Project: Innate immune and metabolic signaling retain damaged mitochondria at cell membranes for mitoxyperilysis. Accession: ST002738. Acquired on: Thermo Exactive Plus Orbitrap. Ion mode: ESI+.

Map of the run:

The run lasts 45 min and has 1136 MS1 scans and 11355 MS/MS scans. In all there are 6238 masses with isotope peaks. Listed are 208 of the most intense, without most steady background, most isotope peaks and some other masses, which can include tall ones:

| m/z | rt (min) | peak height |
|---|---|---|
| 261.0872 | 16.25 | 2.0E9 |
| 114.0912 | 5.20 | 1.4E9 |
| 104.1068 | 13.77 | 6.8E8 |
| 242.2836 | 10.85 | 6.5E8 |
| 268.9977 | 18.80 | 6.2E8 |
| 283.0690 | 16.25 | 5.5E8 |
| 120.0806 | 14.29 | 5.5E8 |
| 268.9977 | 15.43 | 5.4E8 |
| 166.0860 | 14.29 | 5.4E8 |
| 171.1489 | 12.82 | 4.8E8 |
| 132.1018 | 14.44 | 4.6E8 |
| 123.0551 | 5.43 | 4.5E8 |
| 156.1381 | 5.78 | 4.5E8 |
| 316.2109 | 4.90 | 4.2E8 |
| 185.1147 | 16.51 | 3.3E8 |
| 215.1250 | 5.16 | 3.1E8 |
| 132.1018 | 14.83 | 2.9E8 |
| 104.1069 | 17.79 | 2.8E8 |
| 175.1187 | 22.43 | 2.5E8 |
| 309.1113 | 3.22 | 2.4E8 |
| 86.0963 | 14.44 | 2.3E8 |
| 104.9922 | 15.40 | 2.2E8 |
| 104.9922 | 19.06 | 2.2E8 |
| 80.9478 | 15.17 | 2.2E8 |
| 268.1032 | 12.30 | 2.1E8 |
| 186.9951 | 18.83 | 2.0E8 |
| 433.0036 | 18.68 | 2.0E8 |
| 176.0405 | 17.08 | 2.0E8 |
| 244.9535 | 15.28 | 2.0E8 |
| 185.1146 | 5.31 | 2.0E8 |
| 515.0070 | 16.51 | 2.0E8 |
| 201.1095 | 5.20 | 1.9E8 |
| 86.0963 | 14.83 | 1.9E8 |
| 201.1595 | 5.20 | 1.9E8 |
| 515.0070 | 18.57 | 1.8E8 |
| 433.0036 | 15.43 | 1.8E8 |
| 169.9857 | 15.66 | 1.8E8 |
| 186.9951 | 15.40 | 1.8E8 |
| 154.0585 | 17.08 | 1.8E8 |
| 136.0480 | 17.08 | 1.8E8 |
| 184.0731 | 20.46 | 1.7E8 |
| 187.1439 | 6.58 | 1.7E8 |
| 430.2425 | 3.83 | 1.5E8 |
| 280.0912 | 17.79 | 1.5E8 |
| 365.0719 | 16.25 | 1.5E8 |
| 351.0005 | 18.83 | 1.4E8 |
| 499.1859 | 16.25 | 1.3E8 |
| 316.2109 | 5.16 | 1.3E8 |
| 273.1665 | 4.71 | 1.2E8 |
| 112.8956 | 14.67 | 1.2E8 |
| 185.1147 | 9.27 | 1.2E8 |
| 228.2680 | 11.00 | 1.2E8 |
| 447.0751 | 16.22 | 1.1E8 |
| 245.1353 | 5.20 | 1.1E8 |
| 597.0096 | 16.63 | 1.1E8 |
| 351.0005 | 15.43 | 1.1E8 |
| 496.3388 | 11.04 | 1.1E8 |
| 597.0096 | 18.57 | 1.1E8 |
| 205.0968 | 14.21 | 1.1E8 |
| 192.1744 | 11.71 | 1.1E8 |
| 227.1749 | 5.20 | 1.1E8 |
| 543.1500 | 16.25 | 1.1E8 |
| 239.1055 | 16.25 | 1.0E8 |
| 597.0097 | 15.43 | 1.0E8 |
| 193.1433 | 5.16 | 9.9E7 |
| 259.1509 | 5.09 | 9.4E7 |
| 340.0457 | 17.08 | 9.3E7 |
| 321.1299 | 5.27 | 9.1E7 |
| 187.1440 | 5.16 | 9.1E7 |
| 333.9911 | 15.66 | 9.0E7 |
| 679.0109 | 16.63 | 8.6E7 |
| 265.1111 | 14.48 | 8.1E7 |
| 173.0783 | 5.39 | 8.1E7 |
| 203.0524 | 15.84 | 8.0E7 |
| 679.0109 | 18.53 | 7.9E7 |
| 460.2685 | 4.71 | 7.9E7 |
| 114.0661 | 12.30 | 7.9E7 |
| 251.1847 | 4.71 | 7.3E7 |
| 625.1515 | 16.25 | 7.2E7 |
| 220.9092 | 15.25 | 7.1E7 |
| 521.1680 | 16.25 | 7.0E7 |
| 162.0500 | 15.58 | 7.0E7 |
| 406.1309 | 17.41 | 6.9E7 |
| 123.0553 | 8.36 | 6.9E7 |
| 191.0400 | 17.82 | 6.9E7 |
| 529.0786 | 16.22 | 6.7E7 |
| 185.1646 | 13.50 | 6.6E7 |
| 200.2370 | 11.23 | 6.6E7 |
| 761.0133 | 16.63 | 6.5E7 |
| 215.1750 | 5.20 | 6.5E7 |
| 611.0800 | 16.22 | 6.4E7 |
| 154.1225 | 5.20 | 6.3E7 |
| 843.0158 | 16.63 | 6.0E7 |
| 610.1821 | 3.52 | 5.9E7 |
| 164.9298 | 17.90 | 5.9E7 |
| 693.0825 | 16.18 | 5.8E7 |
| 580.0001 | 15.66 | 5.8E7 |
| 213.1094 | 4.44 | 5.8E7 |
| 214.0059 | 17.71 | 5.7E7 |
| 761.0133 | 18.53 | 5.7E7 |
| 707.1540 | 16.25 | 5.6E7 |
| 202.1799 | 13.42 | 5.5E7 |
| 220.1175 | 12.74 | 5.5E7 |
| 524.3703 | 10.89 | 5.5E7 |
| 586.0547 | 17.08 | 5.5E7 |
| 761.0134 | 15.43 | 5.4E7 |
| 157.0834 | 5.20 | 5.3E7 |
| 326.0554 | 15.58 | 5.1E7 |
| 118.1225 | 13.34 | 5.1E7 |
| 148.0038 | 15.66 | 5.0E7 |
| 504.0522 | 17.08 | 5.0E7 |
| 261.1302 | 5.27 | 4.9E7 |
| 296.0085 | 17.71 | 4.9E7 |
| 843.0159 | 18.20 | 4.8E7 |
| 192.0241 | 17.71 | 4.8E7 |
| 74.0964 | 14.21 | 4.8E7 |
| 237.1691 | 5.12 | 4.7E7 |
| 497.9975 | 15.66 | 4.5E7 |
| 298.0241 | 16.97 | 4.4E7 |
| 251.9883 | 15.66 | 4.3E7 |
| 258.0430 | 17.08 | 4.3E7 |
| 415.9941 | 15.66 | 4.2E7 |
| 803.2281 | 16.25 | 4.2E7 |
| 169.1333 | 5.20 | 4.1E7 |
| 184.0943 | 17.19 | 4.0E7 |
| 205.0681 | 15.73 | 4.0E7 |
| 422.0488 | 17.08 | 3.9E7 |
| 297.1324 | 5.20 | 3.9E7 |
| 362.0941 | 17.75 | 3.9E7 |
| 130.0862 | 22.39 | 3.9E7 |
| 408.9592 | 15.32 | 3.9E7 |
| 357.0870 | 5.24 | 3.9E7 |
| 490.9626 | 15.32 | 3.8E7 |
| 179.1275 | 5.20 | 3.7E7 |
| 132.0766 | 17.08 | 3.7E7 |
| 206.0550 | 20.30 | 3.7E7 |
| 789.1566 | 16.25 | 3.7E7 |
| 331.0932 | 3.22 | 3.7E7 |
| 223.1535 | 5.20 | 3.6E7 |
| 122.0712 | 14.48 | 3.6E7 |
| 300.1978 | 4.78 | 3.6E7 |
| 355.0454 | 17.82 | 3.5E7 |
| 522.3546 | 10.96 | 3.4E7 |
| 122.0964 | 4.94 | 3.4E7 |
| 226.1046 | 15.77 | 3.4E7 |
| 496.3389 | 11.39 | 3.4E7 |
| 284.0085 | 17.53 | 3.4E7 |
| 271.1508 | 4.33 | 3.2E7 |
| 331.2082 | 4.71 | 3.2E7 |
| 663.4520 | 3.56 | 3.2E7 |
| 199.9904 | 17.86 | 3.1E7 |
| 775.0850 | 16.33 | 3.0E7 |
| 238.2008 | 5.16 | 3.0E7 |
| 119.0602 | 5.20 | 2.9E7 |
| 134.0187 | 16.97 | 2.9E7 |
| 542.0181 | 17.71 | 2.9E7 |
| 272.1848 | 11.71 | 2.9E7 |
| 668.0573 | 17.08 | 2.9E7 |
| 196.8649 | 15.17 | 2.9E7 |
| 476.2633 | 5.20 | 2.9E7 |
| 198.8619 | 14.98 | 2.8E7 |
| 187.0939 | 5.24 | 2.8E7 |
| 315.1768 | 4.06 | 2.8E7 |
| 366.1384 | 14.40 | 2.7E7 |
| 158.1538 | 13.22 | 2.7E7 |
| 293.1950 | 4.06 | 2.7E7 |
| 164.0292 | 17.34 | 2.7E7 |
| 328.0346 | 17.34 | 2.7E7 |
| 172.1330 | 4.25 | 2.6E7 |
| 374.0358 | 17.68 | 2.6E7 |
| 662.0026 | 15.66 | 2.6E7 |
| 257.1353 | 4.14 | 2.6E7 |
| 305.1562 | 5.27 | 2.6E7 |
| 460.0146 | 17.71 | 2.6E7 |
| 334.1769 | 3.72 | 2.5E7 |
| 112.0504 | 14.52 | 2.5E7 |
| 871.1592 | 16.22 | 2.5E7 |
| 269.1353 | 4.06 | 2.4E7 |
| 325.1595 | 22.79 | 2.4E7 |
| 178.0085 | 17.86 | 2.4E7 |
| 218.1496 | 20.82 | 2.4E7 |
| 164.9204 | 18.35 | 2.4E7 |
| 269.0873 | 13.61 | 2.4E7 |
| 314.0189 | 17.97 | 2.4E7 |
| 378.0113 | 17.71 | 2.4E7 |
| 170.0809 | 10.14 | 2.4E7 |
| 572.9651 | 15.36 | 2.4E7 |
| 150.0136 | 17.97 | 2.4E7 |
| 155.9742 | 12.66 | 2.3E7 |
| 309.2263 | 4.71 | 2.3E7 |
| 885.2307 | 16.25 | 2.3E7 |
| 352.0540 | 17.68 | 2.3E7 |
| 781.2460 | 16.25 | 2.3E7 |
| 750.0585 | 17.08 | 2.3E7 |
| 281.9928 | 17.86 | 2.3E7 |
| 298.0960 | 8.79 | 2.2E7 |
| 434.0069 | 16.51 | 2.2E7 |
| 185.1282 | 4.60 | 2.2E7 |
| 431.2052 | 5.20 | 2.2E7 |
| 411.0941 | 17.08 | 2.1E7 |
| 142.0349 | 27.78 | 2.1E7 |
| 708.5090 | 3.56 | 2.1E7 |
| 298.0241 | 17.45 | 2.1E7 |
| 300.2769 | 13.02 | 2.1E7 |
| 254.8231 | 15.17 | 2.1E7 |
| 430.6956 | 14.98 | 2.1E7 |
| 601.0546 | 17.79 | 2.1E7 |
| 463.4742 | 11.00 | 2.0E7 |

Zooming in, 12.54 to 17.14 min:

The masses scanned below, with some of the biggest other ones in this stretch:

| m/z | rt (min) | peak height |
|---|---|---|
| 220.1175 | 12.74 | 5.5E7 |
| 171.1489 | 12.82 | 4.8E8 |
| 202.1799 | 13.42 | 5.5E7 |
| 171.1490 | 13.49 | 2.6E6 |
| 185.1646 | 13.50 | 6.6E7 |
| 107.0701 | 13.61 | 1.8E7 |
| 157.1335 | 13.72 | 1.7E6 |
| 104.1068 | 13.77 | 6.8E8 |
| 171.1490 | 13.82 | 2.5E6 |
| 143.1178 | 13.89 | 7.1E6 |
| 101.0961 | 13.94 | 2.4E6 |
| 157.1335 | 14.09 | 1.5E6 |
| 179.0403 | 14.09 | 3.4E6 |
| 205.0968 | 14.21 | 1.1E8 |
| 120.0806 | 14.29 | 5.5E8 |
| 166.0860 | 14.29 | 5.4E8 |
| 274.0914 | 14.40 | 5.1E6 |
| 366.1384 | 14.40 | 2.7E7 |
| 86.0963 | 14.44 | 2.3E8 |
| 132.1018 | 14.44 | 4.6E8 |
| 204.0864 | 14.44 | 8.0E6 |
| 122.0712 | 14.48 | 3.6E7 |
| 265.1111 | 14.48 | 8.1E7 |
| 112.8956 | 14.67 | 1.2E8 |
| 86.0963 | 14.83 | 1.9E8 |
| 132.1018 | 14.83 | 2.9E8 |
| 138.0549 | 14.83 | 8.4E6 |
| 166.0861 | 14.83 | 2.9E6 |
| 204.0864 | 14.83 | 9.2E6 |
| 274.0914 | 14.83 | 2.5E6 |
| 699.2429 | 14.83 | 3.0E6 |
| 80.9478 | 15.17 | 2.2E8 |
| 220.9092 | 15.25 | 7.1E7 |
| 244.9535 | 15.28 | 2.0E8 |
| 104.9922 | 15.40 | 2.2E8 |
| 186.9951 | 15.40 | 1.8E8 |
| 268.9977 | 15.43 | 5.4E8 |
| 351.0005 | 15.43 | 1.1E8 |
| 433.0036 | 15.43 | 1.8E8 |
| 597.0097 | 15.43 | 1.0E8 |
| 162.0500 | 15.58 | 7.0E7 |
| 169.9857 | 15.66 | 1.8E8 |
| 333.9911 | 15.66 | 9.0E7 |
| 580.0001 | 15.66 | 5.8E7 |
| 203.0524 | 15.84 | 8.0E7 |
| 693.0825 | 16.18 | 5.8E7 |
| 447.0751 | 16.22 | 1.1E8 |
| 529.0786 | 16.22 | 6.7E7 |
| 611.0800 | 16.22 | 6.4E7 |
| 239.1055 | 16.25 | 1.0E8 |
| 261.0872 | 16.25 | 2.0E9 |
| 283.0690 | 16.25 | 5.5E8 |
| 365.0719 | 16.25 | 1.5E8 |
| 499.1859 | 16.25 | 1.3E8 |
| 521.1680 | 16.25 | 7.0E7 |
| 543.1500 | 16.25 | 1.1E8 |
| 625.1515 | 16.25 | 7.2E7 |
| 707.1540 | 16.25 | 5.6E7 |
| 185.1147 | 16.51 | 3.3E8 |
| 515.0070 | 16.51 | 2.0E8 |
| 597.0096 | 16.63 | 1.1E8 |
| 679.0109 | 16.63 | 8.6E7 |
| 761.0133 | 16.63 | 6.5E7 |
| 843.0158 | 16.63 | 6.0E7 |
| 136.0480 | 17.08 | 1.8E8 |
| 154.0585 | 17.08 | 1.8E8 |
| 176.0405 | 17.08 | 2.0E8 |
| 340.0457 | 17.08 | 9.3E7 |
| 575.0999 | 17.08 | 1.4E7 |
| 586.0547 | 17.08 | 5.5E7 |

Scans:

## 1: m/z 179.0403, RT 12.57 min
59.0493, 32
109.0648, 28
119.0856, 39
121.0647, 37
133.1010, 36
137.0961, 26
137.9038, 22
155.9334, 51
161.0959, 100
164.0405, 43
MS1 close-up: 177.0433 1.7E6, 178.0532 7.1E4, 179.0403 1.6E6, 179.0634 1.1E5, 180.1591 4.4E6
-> Not annotated.

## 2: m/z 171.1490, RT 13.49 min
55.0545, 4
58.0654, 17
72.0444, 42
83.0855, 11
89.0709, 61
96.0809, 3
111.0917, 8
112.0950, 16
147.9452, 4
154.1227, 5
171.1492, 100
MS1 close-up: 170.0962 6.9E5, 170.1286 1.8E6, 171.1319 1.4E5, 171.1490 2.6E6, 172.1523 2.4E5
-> C9H19N2O+; most likely C9H18N2O as [M+H]+. No structure assigned. Confidence 0.88.
Assigned peaks: 171.1492 C9H19N2O+ (precursor) | 154.1227 C9H16NO+ (NH3 lost) | 111.0917 C6H11N2+ (C3H8O lost) | 96.0809 C6H10N+ (C3H9NO lost) | 89.0709 C3H9N2O+ (C6H10 lost) | 83.0855 C6H11+ (C3H8N2O lost) | 72.0444 C3H6NO+ (C6H13N lost) | 58.0654 C3H8N+ | 55.0545 C4H7+
Candidates for C9H18N2O [M+H]+, with the chance of each: 3-Cyclohexyl-1,1-dimethylurea, CN(C)C(=O)NC1CCCCC1: 0.27 | other: 0.73

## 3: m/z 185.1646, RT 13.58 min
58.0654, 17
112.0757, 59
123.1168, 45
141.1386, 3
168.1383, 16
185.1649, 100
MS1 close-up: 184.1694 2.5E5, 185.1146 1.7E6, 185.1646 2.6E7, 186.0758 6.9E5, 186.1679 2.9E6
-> Composition C10H21N2O+; not identified further. Confidence 1.00.
Assigned peaks: 185.1649 C10H21N2O+ (precursor) | 168.1383 C10H18NO+ (NH3 lost) | 141.1386 C8H17N2+ (C2H4O lost) | 123.1168 C9H15+ (CH6N2O lost) | 112.0757 C6H10NO+ (C4H11N lost) | 58.0654 C3H8N+

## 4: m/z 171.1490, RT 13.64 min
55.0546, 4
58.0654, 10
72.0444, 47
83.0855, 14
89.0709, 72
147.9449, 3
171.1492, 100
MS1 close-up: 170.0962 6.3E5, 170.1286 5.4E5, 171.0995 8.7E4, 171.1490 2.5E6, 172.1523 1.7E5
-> C9H19N2O+; most likely C9H18N2O as [M+H]+. No structure assigned. Confidence 0.89.
Assigned peaks: 171.1492 C9H19N2O+ (precursor) | 89.0709 C3H9N2O+ (C6H10 lost) | 83.0855 C6H11+ (C3H8N2O lost) | 72.0444 C3H6NO+ (C6H13N lost) | 58.0654 C3H8N+ | 55.0546 C4H7+
Candidates for C9H18N2O [M+H]+, with the chance of each: 3-Cyclohexyl-1,1-dimethylurea, CN(C)C(=O)NC1CCCCC1: 0.28 | other: 0.72

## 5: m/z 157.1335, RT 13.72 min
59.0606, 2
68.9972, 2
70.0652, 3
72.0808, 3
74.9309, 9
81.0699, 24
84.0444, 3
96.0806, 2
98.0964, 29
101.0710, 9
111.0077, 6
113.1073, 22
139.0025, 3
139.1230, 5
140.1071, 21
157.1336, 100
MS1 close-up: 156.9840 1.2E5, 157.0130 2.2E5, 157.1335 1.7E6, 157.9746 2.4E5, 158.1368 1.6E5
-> C8H17N2O+; most likely C8H16N2O as [M+H]+. No structure assigned. Confidence 0.72.
Assigned peaks: 157.1336 C8H17N2O+ (precursor) | 140.1071 C8H14NO+ (NH3 lost) | 139.1230 C8H15N2+ (H2O lost) | 113.1073 C6H13N2+ (C2H4O lost) | 101.0710 C4H9N2O+ (C4H8 lost) | 98.0964 C6H12N+ (C2H5NO lost) | 96.0806 C6H10N+ (C2H7NO lost) | 84.0444 C4H6NO+ (C4H11N lost) | 81.0699 C6H9+ (C2H8N2O lost) | 72.0808 C4H10N+ (C4H7NO lost) | 70.0652 C4H8N+ (C4H9NO lost) | 59.0606 C2H7N2+ (C6H10O lost)

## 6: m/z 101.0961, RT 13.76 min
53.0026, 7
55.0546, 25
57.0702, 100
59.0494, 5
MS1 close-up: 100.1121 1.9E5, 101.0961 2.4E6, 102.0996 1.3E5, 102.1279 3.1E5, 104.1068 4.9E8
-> C6H13O+; most likely C6H12O as [M+H]+. No structure assigned. Confidence 0.91. Likely class: Organooxygen compounds.
Assigned peaks: 59.0494 C3H7O+ (C3H6 lost) | 57.0702 C4H9+ (C2H4O lost) | 55.0546 C4H7+ (C2H6O lost)
Candidates, with the chance of each: n-Butyl vinyl ether, C=COCCCC as [M+H]+: 0.09 | 2-Butoxyethanol, CCCCOCCO as [M+H-H2O]+: 0.04 | 1-ethenoxy-2-methylpropane, C=COCC(C)C as [M+H]+: 0.04 | 3-methylpentanal, CCC(C)CC=O as [M+H]+: 0.03 | 3,3-Dimethylbutyraldehyde, CC(C)(C)CC=O as [M+H]+: 0.03 | other: 0.77

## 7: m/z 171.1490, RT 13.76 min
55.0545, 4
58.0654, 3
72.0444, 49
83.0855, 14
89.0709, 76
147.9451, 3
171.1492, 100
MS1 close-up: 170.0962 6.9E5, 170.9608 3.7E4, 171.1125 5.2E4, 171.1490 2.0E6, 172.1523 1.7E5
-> C9H19N2O+; most likely C9H18N2O as [M+H]+. No structure assigned. Confidence 0.90.
Assigned peaks: 171.1492 C9H19N2O+ (precursor) | 89.0709 C3H9N2O+ (C6H10 lost) | 83.0855 C6H11+ (C3H8N2O lost) | 72.0444 C3H6NO+ (C6H13N lost) | 58.0654 C3H8N+ | 55.0545 C4H7+
Candidates for C9H18N2O [M+H]+, with the chance of each: 3-Cyclohexyl-1,1-dimethylurea, CN(C)C(=O)NC1CCCCC1: 0.28 | other: 0.72

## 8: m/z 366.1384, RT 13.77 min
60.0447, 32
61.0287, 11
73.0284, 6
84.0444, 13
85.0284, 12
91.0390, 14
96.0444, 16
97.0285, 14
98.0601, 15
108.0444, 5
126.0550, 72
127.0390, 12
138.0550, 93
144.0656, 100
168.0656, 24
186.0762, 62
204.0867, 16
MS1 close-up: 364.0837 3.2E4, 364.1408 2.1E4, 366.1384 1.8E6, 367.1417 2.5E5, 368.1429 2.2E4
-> Composition C14H24NO10+; not identified further. Confidence 1.00. Likely class: Organooxygen compounds.
Assigned peaks: 204.0867 C8H14NO5+ | 186.0762 C8H12NO4+ | 168.0656 C8H10NO3+ | 144.0656 C6H10NO3+ | 138.0550 C7H8NO2+ | 127.0390 C6H7O3+ | 126.0550 C6H8NO2+ | 108.0444 C6H6NO+ | 98.0601 C5H8NO+ | 97.0285 C5H5O2+ | 96.0444 C5H6NO+ | 91.0390 C3H7O3+ | 85.0284 C4H5O2+ | 84.0444 C4H6NO+ | 73.0284 C3H5O2+ | 61.0287 C2H5O2+ | 60.0447 C2H6NO+

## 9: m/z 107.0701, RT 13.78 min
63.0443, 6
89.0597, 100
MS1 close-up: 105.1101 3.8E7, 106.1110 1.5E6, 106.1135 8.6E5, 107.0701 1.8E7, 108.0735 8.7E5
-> Composition C4H11O3+; not identified further. Confidence 1.00.
Assigned peaks: 89.0597 C4H9O2+ (H2O lost) | 63.0443 C2H7O2+ (C2H4O lost)
Candidates for C4H10O3 [M+H]+, with the chance of each: Diethylene glycol, OCCOCCO: 0.09 | 1,2,4-Butanetriol, OCCC(O)CO: 0.07 | 3-methoxypropane-1,2-diol, COCC(O)CO: 0.04 | other: 0.80

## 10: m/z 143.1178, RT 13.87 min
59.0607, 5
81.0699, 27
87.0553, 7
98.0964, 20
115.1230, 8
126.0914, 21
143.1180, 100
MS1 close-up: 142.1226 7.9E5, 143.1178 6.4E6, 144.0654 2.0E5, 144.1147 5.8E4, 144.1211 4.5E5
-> C7H15N2O+; most likely C7H14N2O as [M+H]+. No structure assigned. Confidence 0.72.
Assigned peaks: 143.1180 C7H15N2O+ (precursor) | 126.0914 C7H12NO+ (NH3 lost) | 115.1230 C6H15N2+ (CO lost) | 98.0964 C6H12N+ (CH3NO lost) | 87.0553 C3H7N2O+ (C4H8 lost) | 81.0699 C6H9+ (CH6N2O lost) | 59.0607 C2H7N2+ (C5H8O lost)

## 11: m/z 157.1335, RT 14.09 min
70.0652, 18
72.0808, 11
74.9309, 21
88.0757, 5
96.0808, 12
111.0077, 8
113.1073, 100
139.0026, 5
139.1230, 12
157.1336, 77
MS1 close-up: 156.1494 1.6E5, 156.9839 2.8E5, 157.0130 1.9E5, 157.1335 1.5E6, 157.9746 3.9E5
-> C8H17N2O+; most likely C8H16N2O as [M+H]+. No structure assigned. Confidence 0.71.
Assigned peaks: 157.1336 C8H17N2O+ (precursor) | 139.1230 C8H15N2+ (H2O lost) | 113.1073 C6H13N2+ (C2H4O lost) | 96.0808 C6H10N+ (C2H7NO lost) | 88.0757 C4H10NO+ (C4H7N lost) | 72.0808 C4H10N+ (C4H7NO lost) | 70.0652 C4H8N+ (C4H9NO lost)

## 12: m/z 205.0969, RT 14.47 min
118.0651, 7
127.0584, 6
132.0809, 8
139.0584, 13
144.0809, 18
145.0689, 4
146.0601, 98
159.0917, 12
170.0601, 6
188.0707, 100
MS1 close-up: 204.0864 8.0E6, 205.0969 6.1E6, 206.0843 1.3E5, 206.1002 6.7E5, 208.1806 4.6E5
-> Neutral formula C11H12N2O2 ([M+H]+); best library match Tryptophan, SMILES NC(Cc1c[nH]c2ccccc12)C(=O)O. Alternative with the same formula: O=C(O)CNCc1c[nH]c2ccccc12. Class: Indoles and derivatives.
Assigned peaks: 188.0707 C11H10NO2+ (NH3 lost) | 170.0601 C11H8NO+ (H2O + NH3 lost) | 159.0917 C10H11N2+ (CH2O2 lost) | 146.0601 C9H8NO+ (C2H5NO lost) | 144.0809 C10H10N+ (CH3NO2 lost) | 132.0809 C9H10N+ (C2H3NO2 lost) | 118.0651 C8H8N+ (C3H5NO2 lost)

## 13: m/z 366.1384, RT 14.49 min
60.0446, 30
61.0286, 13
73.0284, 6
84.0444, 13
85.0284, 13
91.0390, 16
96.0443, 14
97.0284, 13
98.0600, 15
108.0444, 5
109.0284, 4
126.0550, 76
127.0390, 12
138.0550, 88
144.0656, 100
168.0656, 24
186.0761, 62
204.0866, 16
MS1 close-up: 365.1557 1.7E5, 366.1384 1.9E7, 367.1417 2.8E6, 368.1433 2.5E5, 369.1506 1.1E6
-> Composition C14H24NO10+; not identified further. Confidence 1.00.
Assigned peaks: 204.0866 C8H14NO5+ | 186.0761 C8H12NO4+ | 168.0656 C8H10NO3+ | 144.0656 C6H10NO3+ | 138.0550 C7H8NO2+ | 127.0390 C6H7O3+ | 126.0550 C6H8NO2+ | 109.0284 C6H5O2+ | 108.0444 C6H6NO+ | 98.0600 C5H8NO+ | 97.0284 C5H5O2+ | 96.0443 C5H6NO+ | 91.0390 C3H7O3+ | 85.0284 C4H5O2+ | 84.0444 C4H6NO+ | 73.0284 C3H5O2+ | 61.0286 C2H5O2+ | 60.0446 C2H6NO+

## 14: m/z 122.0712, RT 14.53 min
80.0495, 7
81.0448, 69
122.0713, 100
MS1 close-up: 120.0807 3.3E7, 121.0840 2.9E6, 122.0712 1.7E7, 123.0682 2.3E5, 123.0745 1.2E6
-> Composition C6H8N3+; not identified further. Possibly formed in the source. Confidence 1.00.
Assigned peaks: 122.0713 C6H8N3+ (precursor) | 81.0448 C4H5N2+ (C2H3N lost) | 80.0495 C5H6N+ (CH2N2 lost)

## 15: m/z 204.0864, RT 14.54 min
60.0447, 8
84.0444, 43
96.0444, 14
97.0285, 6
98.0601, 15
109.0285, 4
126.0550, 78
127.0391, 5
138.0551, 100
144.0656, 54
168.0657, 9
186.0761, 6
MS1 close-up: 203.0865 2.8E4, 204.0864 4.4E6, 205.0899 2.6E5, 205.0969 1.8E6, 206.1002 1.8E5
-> This mass peaks at the same time as that of scan 8, which has this ion among its fragments, so it may be a piece broken off in the ion source. Going by this scan only: Composition C8H14NO5+; not identified further. Confidence 1.00. Likely class: Organooxygen compounds.
Assigned peaks: 186.0761 C8H12NO4+ (H2O lost) | 168.0657 C8H10NO3+ (2 H2O lost) | 144.0656 C6H10NO3+ (C2H4O2 lost) | 138.0551 C7H8NO2+ | 127.0391 C6H7O3+ (C2H7NO2 lost) | 126.0550 C6H8NO2+ (C2H6O3 lost) | 109.0285 C6H5O2+ | 98.0601 C5H8NO+ | 97.0285 C5H5O2+ | 96.0444 C5H6NO+ | 84.0444 C4H6NO+ | 60.0447 C2H6NO+

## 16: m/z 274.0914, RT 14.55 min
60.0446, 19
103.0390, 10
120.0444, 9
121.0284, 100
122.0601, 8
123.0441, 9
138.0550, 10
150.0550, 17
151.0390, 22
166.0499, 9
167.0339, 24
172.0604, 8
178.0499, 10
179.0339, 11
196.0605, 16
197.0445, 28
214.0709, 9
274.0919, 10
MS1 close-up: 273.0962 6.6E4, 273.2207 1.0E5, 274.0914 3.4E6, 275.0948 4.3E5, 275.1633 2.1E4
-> Composition C11H16NO7+; not identified further. Confidence 1.00. Likely class: Organooxygen compounds.
Assigned peaks: 274.0919 C11H16NO7+ (precursor) | 214.0709 C9H12NO5+ (C2H4O2 lost) | 197.0445 C9H9O5+ (C2H7NO2 lost) | 196.0605 C9H10NO4+ (C2H6O3 lost) | 179.0339 C9H7O4+ | 178.0499 C9H8NO3+ | 172.0604 C7H10NO4+ | 167.0339 C8H7O4+ | 166.0499 C8H8NO3+ | 151.0390 C8H7O3+ | 150.0550 C8H8NO2+ | 138.0550 C7H8NO2+ | 123.0441 C7H7O2+ | 122.0601 C7H8NO+ | 121.0284 C7H5O2+ | 120.0444 C7H6NO+ | 103.0390 C4H7O3+ | 60.0446 C2H6NO+

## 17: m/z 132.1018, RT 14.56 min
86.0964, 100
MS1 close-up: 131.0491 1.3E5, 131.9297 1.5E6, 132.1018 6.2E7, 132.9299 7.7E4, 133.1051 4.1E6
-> Composition C6H14NO2+; not identified further. Confidence 1.00. Likely class: Carboxylic acids and derivatives.
Assigned peaks: 86.0964 C5H12N+ (CH2O2 lost)
Candidates for C6H13NO2 [M+H]+, with the chance of each: Leucine, CC(C)CC(N)C(=O)O: 0.12 | Isoleucine, CCC(C)C(N)C(=O)O: 0.04 | other: 0.84

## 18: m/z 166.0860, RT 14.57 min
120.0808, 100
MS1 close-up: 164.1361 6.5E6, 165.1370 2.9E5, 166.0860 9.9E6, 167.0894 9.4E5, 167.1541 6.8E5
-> Level 2: Phenylalanine | C9H11NO2 | [M+H]+ | NC(Cc1ccccc1)C(=O)O Stereochemistry is not determined. Belongs to Carboxylic acids and derivatives.
Assigned peaks: 120.0808 C8H10N+ (CH2O2 lost)

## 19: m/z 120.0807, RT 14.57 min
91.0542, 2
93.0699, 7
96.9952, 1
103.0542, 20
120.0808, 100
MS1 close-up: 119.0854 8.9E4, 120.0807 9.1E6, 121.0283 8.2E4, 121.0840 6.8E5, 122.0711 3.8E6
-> Comes out with scan 18, which has this ion among its fragments, so it may be a piece broken off in the ion source. Going by this scan only: Composition C8H10N+; not identified further. Possibly formed in the source. Confidence 1.00.
Assigned peaks: 120.0808 C8H10N+ (precursor) | 103.0542 C8H7+ (NH3 lost) | 93.0699 C7H9+ (HCN lost) | 91.0542 C7H7+ (CH3N lost)

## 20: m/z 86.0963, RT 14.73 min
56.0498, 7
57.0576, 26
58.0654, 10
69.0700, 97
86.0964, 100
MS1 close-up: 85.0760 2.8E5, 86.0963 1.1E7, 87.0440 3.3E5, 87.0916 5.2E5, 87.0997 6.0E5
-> Composition C5H12N+; not identified further. Confidence 1.00.
Assigned peaks: 86.0964 C5H12N+ (precursor) | 69.0700 C5H9+ (NH3 lost) | 58.0654 C3H8N+ (C2H4 lost) | 56.0498 C3H6N+ (C2H6 lost)

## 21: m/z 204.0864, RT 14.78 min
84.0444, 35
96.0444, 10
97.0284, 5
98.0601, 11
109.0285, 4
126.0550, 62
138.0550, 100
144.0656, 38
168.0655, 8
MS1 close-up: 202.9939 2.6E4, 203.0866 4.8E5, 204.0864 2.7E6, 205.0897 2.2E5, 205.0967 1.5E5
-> C8H15NO6, seen as [M+H-H2O]+. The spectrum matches N-acetylglucosamine, CC(O)=NC1C(O)OC(CO)C(O)C1O (MSI level 2). Alternative with the same formula: N-Acetyl-D-Mannosamine (CC(=O)NC(C=O)C(O)C(O)C(O)CO). (Organic oxygen compounds / Organooxygen compounds).
Assigned peaks: 168.0655 C8H10NO3+ (2 H2O lost) | 144.0656 C6H10NO3+ (C2H4O2 lost) | 138.0550 C7H8NO2+ | 126.0550 C6H8NO2+ (C2H6O3 lost) | 109.0285 C6H5O2+ | 98.0601 C5H8NO+ | 97.0284 C5H5O2+ | 96.0444 C5H6NO+ | 84.0444 C4H6NO+

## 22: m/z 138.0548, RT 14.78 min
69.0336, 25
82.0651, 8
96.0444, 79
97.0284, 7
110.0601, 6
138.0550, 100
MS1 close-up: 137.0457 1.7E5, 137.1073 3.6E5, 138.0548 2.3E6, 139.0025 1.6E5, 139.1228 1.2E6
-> Comes out with scan 21, whose fragments include this mass, so it may be a piece formed before the scan. Going by this scan only: Composition C7H8NO2+; not identified further. Possibly formed in the source. Confidence 1.00.
Assigned peaks: 138.0550 C7H8NO2+ (precursor) | 110.0601 C6H8NO+ (CO lost) | 97.0284 C5H5O2+ (C2H3N lost) | 96.0444 C5H6NO+ (C2H2O lost) | 82.0651 C5H8N+ (C2O2 lost) | 69.0336 C4H5O+ (C3H3NO lost)

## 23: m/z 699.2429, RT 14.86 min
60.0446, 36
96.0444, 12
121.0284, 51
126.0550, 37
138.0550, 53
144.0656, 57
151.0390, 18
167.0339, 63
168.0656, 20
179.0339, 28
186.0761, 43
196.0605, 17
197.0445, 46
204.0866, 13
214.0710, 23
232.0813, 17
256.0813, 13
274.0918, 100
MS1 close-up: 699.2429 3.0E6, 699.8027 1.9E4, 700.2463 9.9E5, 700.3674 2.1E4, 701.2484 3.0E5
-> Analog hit: 3'-SLN | CC(=O)NC1C(O)OC(CO)C(OC2OC(CO)C(O)C(OC3(C(=O)O)CC(O)C(NC(C)=O)C(C(O)C(O)CO)O3)C2O)C1O | [M+H-H2O]+ | delta +42.0106 | +C2H2O. That gives C27H43N2O19+. The link is tentative.
Assigned peaks: 274.0918 C11H16NO7+ | 256.0813 C11H14NO6+ | 232.0813 C9H14NO6+ | 214.0710 C9H12NO5+ | 204.0866 C8H14NO5+ | 197.0445 C9H9O5+ | 196.0605 C9H10NO4+ | 186.0761 C8H12NO4+ | 179.0339 C9H7O4+ | 168.0656 C8H10NO3+ | 167.0339 C8H7O4+ | 151.0390 C8H7O3+ | 144.0656 C6H10NO3+ | 138.0550 C7H8NO2+ | 126.0550 C6H8NO2+ | 121.0284 C7H5O2+ | 96.0444 C5H6NO+

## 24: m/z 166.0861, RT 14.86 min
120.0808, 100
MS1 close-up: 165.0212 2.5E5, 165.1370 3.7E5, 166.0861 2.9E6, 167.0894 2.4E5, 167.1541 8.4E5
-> [M+H]+, C9H11NO2, NC(Cc1ccccc1)C(=O)O, Phenylalanine [level 2] No standard was run, so an isomer is possible.
Assigned peaks: 120.0808 C8H10N+ (CH2O2 lost)

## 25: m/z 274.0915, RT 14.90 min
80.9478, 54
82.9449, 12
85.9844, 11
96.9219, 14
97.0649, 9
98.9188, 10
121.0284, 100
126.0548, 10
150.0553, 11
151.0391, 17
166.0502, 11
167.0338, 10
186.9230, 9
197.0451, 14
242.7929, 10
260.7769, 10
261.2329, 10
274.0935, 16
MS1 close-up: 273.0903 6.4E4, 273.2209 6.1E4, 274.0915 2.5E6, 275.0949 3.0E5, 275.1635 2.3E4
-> Comes out with scan 23, which has this ion among its fragments, so it may be a piece broken off in the ion source. From this scan alone: Composition C11H16NO7+; not identified further. Confidence 0.96. Likely class: Carboxylic acids and derivatives.
Assigned peaks: 274.0935 C11H16NO7+ (precursor) | 197.0451 C9H9O5+ (C2H7NO2 lost) | 167.0338 C8H7O4+ | 166.0502 C8H8NO3+ | 151.0391 C8H7O3+ | 150.0553 C8H8NO2+ | 126.0548 C6H8NO2+ | 121.0284 C7H5O2+ | 97.0649 C6H9O+

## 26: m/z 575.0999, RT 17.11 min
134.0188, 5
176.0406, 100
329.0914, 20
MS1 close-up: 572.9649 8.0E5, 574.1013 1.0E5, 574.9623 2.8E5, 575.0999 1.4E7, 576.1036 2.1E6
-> No confident match or formula.

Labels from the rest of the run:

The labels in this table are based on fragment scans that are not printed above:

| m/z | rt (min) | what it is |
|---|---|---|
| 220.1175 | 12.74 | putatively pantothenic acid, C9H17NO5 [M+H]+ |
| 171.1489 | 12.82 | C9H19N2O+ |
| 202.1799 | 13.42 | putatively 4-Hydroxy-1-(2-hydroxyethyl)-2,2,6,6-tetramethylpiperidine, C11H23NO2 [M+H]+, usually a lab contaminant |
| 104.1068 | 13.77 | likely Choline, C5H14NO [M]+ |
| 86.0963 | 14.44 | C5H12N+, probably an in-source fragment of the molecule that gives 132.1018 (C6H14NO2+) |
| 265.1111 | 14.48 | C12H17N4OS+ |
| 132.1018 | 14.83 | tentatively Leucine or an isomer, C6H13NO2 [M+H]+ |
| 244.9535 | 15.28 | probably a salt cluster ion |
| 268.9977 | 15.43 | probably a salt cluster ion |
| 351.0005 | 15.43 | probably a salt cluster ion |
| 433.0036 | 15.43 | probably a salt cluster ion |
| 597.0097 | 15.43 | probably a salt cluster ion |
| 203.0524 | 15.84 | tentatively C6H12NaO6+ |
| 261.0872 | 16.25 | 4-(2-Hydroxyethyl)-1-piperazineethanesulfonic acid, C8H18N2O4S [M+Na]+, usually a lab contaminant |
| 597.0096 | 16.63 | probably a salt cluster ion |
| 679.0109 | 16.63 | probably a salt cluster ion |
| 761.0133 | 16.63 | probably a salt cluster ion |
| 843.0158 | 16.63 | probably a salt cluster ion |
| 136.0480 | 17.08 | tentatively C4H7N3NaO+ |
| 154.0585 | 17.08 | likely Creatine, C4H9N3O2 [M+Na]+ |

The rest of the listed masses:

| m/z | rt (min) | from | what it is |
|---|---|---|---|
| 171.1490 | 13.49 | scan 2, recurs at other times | probably C9H18N2O [M+H]+ (perhaps background, or a peak's tail) |
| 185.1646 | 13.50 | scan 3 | C10H21N2O+ |
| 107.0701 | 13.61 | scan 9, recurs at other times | C4H11O3+ (perhaps background, or a peak's tail) |
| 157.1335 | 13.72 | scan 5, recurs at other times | probably C8H16N2O [M+H]+ (perhaps background, or a peak's tail) |
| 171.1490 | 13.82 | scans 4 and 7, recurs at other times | probably C9H18N2O [M+H]+ (perhaps background, or a peak's tail) |
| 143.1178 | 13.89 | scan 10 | probably C7H14N2O [M+H]+ |
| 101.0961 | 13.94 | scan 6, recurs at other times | probably C6H12O [M+H]+ (perhaps background, or a peak's tail) |
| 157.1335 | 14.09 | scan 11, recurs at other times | probably C8H16N2O [M+H]+ (perhaps background, or a peak's tail) |
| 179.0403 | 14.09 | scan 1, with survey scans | probably an isotope peak of 177.0433 |
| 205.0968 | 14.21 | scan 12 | putatively Tryptophan or an isomer, C11H12N2O2 [M+H]+ |
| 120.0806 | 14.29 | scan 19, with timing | C8H10N+, probably an in-source fragment of the molecule that gives 166.0860 (putatively Phenylalanine) |
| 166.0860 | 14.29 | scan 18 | putatively Phenylalanine, C9H11NO2 [M+H]+ |
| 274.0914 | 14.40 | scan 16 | C11H16NO7+ |
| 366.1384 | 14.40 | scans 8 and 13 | C14H24NO10+ |
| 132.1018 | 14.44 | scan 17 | C6H14NO2+ |
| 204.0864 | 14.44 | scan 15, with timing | C8H14NO5+, probably an in-source fragment of the molecule that gives 366.1384 (C14H24NO10+) |
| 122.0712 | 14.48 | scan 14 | C6H8N3+ |
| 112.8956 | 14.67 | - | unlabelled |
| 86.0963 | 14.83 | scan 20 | C5H12N+ |
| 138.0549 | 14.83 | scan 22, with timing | C7H8NO2+, probably an in-source fragment of the molecule that gives 204.0864 (putatively N-acetylglucosamine or an isomer) |
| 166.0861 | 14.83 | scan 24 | putatively Phenylalanine, C9H11NO2 [M+H]+ |
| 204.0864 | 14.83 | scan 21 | putatively N-acetylglucosamine or an isomer, C8H15NO6 [M+H-H2O]+ |
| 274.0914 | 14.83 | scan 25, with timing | C11H16NO7+, probably an in-source fragment of the molecule that gives 699.2429 (C27H43N2O19+) |
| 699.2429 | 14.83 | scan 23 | C27H43N2O19+ |
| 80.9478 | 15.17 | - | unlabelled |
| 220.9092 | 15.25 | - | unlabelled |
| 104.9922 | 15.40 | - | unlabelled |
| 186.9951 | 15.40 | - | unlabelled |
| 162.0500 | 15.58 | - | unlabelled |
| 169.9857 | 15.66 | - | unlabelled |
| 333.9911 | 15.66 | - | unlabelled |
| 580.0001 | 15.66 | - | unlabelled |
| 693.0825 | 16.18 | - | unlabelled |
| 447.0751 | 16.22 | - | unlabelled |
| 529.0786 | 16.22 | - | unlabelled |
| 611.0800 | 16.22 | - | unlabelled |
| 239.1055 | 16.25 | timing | probably [M+H]+ of the molecule that gives 261.0872 (C8H18N2O4S), usually a lab contaminant |
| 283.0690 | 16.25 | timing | probably [M+2Na-H]+ of the molecule that gives 261.0872 (C8H18N2O4S), usually a lab contaminant |
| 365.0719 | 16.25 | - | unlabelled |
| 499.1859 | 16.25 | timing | probably [2M+Na]+ of the molecule that gives 261.0872 (C8H18N2O4S), usually a lab contaminant |
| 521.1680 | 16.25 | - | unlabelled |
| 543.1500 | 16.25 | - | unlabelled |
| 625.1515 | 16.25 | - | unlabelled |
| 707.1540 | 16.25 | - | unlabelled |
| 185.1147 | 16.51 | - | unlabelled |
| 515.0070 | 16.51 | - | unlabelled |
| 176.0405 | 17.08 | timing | probably [M+2Na-H]+ of the molecule that gives 154.0585 (likely Creatine) |
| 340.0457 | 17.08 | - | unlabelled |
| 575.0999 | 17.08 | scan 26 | unlabelled |
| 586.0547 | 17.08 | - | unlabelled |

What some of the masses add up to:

- At 14.29 min, 2 masses probably come from one molecule, putatively Phenylalanine (C9H11NO2): 166.0860 [M+H]+ and 120.0806 fragment.
- At 14.83 min, 2 masses probably come from one molecule, putatively N-acetylglucosamine or an isomer (C8H15NO6): 204.0864 [M+H-H2O]+ and 138.0549 fragment.
- At 16.25 min, 4 masses probably come from one molecule, 4-(2-Hydroxyethyl)-1-piperazineethanesulfonic acid (C8H18N2O4S), usually a lab contaminant: 261.0872 [M+Na]+, 239.1055 [M+H]+, 283.0690 [M+2Na-H]+ and 499.1859 [2M+Na]+.
- At 17.08 min, 2 masses probably come from one molecule, likely Creatine (C4H9N3O2): 154.0585 [M+Na]+ and 176.0405 [M+2Na-H]+.